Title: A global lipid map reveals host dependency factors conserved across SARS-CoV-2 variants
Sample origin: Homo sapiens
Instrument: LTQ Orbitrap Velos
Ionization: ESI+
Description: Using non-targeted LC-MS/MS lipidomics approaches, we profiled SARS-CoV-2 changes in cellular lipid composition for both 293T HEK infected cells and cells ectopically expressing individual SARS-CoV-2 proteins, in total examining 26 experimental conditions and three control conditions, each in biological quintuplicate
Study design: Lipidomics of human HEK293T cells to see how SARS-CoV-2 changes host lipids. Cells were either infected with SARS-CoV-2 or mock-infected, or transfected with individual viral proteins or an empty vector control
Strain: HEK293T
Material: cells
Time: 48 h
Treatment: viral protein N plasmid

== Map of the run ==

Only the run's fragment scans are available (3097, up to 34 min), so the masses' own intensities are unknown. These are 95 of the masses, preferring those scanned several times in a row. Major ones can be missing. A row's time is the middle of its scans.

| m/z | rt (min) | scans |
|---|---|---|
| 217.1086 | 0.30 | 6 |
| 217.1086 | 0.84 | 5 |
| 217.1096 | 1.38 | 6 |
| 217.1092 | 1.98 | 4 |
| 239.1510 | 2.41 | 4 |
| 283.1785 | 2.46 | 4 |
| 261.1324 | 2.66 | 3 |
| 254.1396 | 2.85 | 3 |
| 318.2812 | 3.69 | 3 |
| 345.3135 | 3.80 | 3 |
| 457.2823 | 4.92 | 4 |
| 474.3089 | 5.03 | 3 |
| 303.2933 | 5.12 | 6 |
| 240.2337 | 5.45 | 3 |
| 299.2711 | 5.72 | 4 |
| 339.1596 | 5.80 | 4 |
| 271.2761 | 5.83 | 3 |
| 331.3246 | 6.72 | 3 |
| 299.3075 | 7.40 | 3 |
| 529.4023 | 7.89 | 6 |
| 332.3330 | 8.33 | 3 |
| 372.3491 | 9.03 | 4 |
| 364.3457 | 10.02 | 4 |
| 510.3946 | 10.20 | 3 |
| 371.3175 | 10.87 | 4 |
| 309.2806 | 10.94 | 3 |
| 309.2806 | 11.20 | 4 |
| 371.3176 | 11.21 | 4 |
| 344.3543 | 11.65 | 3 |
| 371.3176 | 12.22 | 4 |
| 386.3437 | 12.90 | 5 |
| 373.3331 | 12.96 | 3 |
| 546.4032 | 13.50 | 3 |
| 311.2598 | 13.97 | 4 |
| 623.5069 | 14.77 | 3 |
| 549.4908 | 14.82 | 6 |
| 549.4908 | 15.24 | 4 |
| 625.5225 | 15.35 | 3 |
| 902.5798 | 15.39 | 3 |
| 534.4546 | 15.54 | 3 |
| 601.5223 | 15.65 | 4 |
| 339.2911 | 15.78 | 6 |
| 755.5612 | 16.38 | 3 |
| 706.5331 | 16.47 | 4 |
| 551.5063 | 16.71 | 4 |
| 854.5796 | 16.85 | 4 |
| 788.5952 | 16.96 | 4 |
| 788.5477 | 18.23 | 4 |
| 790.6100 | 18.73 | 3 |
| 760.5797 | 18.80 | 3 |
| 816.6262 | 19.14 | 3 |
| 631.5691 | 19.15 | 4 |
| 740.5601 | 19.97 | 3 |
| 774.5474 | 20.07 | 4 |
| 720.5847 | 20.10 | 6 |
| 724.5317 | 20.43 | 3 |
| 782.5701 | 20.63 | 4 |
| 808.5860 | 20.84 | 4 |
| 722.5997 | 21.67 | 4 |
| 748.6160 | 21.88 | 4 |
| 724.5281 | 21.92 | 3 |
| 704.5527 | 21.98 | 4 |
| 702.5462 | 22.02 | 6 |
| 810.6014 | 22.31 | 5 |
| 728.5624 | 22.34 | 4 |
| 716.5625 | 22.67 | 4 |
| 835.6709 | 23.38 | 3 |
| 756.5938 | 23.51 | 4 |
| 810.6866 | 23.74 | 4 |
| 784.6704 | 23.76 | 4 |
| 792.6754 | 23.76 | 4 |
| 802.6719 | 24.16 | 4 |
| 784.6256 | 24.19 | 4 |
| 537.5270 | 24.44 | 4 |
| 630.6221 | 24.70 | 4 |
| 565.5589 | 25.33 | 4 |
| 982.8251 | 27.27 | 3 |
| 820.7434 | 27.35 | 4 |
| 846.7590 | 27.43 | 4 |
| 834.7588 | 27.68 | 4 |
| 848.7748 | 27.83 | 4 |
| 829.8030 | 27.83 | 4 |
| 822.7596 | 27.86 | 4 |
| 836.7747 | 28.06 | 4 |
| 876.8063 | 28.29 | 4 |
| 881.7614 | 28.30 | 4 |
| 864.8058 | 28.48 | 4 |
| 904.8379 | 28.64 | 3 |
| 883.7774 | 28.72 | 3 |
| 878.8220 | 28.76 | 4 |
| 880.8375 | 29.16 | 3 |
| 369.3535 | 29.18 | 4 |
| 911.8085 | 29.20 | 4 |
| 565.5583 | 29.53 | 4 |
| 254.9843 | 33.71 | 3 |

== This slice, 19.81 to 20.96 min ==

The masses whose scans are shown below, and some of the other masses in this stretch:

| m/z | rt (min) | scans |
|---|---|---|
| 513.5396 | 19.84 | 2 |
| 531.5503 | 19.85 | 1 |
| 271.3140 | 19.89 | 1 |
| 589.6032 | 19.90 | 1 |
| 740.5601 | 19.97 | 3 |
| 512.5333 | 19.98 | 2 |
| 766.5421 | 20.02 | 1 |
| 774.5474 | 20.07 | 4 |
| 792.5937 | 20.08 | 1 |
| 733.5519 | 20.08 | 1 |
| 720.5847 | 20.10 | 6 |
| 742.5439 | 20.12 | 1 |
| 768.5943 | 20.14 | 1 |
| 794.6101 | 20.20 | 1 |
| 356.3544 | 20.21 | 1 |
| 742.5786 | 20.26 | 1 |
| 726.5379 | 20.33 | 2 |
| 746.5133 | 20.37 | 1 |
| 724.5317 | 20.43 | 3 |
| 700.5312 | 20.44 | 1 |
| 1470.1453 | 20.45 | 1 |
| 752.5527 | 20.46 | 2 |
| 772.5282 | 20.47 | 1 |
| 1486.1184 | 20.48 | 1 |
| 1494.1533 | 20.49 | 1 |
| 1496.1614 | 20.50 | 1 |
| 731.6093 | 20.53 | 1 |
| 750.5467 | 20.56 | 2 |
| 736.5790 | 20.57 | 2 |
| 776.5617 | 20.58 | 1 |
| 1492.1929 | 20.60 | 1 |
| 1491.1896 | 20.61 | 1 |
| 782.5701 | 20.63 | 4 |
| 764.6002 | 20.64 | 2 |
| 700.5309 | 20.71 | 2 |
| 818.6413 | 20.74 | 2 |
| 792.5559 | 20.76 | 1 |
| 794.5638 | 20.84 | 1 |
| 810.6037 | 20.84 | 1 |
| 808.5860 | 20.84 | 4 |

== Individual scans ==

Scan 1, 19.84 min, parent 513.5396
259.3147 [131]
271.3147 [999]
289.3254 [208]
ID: Reads as inorganic or metal-containing ion. A better scan would help confirm this.

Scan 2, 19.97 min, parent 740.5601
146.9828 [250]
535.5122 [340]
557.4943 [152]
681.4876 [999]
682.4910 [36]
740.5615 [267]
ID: Tentatively the lipid PC O-32:1 (C40H80NO7P, [M+Na]+).
Peak formulas, by exact mass:
740.5615 C40H80NNaO7P+ precursor
681.4876 C37H71NaO7P+ (C3H9N lost)
535.5122 C35H67O3+
146.9828 C2H5NaO4P+

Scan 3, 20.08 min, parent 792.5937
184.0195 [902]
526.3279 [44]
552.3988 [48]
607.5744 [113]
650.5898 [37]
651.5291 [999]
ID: Ion formula probably C46H83NO7P+.

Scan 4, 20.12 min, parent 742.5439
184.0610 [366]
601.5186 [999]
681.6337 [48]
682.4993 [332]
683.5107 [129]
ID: Ion formula probably C41H77NO8P+. A better scan would help confirm this.

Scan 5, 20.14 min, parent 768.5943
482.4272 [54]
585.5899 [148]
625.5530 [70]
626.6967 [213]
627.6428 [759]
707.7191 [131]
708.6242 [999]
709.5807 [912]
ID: Ion formula probably C44H83NO7P+. Some main peaks are unassigned, so the spectrum may be mixed.

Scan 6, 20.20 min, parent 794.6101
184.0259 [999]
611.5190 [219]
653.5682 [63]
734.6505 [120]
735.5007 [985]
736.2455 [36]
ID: Ion formula probably C46H85NO7P+. A better scan would help confirm this.

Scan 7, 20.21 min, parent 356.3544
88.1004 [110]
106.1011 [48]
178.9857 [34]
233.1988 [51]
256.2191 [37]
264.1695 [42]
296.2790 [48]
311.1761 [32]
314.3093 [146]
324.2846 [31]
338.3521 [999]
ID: Ion formula probably C22H46NO2+. Some main peaks are unassigned, so the spectrum may be mixed.

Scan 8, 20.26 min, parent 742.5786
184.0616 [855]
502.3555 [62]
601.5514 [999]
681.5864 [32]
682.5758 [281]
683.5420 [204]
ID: Ion formula probably C42H81NO7P+. Class: Glycerophospholipids.
Peak formulas, by exact mass:
683.5420 C40H76O6P+ (C2H5NO lost)
184.0616 C8H10NO4+

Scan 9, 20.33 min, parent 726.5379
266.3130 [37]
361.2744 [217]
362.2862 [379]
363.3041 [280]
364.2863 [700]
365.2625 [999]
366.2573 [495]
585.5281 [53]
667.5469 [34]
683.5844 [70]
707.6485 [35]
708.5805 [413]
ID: Ion formula probably C41H75NO7P+. What was isolated is the M+2 isotope of that ion.

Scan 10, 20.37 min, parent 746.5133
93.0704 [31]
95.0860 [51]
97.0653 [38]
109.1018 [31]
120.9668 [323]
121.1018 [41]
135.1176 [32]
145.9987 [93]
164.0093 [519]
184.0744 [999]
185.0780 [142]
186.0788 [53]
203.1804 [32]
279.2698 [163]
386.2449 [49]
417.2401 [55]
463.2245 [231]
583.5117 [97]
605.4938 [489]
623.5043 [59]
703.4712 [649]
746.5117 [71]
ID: Ion formula probably C41H74NNaO7P+. Class: Glycerophospholipids.
Peak formulas, by exact mass:
746.5117 C41H74NNaO7P+ precursor
703.4712 C39H69NaO7P+ (C2H5N lost)
605.4938 C39H66NaO3+
583.5117 C39H67O3+
463.2245 C23H37NaO6P+
417.2401 C19H39NaO6P+
386.2449 C18H38NNaO4P+
279.2698 C19H35O+
164.0093 C2H8NNaO4P+
145.9987 C2H6NNaO3P+
121.1018 C9H13+
95.0860 C7H11+

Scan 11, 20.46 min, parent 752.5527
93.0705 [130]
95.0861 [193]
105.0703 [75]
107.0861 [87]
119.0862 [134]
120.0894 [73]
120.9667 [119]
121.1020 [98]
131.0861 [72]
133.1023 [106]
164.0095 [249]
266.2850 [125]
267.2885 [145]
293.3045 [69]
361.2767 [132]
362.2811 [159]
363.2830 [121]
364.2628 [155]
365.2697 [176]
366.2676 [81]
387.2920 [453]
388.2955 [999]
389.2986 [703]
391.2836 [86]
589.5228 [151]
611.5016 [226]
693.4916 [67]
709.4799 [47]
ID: Small ions: 133.1023 C10H13+, 131.0861 C10H11+, 121.1020 C9H13+, 119.0862 C9H11+, 107.0861 C8H11+, 105.0703 C8H9+, 95.0861 C7H11+, 93.0705 C7H9+. Formula: undetermined. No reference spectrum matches.

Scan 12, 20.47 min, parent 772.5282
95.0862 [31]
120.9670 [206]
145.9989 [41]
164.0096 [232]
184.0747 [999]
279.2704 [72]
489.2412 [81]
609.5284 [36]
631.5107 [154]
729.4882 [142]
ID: Ion formula probably C43H76NNaO7P+. Class: Glycerophospholipids.
Peak formulas, by exact mass:
729.4882 C41H71NaO7P+ (C2H5N lost)
489.2412 C25H39NaO6P+
279.2704 C19H35O+
164.0096 C2H8NNaO4P+
145.9989 C2H6NNaO3P+

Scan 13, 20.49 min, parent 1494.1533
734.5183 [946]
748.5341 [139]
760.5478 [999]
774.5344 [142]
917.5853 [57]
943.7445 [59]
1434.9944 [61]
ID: Ion formula probably C80H164N2NaO16P2+. Another ion of the same compound would help confirm this. Some main peaks are unassigned, so the spectrum may be mixed.

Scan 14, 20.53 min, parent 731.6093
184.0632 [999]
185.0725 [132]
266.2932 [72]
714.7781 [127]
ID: Ion formula C41H84N2O6P+; adduct and structure open. A better scan would help confirm this.

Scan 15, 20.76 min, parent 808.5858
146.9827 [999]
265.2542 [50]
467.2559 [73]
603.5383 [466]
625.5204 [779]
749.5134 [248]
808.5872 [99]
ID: Ion formula C44H84NNaO8P+; adduct and structure open. Class: Glycerophospholipids.
Peak formulas, by exact mass:
808.5872 C44H84NNaO8P+ precursor
749.5134 C41H75NaO8P+ (C3H9N lost)
603.5383 C39H71O4+
467.2559 C23H41NaO6P+
265.2542 C18H33O+
146.9827 C2H5NaO4P+

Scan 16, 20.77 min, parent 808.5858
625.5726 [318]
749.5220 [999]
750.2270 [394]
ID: Ion formula probably C44H84NNaO8P+. Some main peaks are unassigned, so the spectrum may be mixed.

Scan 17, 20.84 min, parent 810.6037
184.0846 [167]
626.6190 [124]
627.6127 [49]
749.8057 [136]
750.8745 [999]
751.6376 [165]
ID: Ion formula C46H85NO8P+; adduct and structure open. A better scan would help confirm this. Some main peaks are unassigned, so the spectrum may be mixed.

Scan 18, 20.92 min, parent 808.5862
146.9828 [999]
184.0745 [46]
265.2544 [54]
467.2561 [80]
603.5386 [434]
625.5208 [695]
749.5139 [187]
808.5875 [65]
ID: Tentatively the lipid PC 36:2 (C44H84NO8P, [M+Na]+). A better scan would help confirm this.
Peak formulas, by exact mass:
808.5875 C44H84NNaO8P+ precursor
749.5139 C41H75NaO8P+ (C3H9N lost)
603.5386 C39H71O4+
467.2561 C23H41NaO6P+
265.2544 C18H33O+
146.9828 C2H5NaO4P+

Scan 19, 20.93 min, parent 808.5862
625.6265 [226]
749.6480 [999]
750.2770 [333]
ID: Ion formula probably C44H84NNaO8P+. A better scan would help confirm this. Some main peaks are unassigned, so the spectrum may be mixed.

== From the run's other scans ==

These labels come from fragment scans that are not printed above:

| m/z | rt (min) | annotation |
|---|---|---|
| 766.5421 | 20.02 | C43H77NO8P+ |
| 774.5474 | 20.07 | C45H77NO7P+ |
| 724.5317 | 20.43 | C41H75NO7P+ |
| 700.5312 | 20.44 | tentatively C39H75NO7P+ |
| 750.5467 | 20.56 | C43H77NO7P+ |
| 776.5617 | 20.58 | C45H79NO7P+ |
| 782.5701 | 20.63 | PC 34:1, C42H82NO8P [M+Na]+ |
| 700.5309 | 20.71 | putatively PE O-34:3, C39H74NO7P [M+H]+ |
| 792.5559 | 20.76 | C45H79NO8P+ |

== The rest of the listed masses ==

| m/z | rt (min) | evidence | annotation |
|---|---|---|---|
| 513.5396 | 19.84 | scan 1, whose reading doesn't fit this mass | not assigned |
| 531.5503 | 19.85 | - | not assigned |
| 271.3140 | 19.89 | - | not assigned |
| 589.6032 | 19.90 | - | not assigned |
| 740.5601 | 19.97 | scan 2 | tentatively PC O-32:1, C40H80NO7P [M+Na]+ |
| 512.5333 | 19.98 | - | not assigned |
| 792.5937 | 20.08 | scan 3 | tentatively C46H83NO7P+ |
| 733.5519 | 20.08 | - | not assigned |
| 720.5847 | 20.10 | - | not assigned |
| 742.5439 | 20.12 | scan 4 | tentatively C41H77NO8P+ |
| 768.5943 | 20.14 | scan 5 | tentatively C44H83NO7P+ (the spectrum may be mixed) |
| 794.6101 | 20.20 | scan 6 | tentatively C46H85NO7P+ |
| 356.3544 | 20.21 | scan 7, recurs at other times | tentatively C22H46NO2+ (the spectrum may be mixed) (perhaps background, or a peak's tail) |
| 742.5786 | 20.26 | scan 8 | tentatively C42H81NO7P+ |
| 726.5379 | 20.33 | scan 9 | perhaps an isotope peak of C41H75NO7P+ |
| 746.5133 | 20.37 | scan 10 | tentatively C41H74NNaO7P+ |
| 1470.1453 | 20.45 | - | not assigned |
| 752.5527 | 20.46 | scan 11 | not assigned |
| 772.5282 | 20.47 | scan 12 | tentatively C43H76NNaO7P+ |
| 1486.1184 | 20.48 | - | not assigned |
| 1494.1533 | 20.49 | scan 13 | tentatively C80H164N2NaO16P2+ (the spectrum may be mixed) |
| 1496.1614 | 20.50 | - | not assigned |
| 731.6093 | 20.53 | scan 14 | probably C41H84N2O6P+ |
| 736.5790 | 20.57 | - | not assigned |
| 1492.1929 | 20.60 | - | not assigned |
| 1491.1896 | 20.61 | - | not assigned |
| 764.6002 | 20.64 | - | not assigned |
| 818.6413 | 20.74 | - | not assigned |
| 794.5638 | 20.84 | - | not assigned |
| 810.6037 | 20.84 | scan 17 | probably C46H85NO8P+ (the spectrum may be mixed) |
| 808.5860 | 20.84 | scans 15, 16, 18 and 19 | tentatively PC 36:2, C44H84NO8P [M+Na]+ |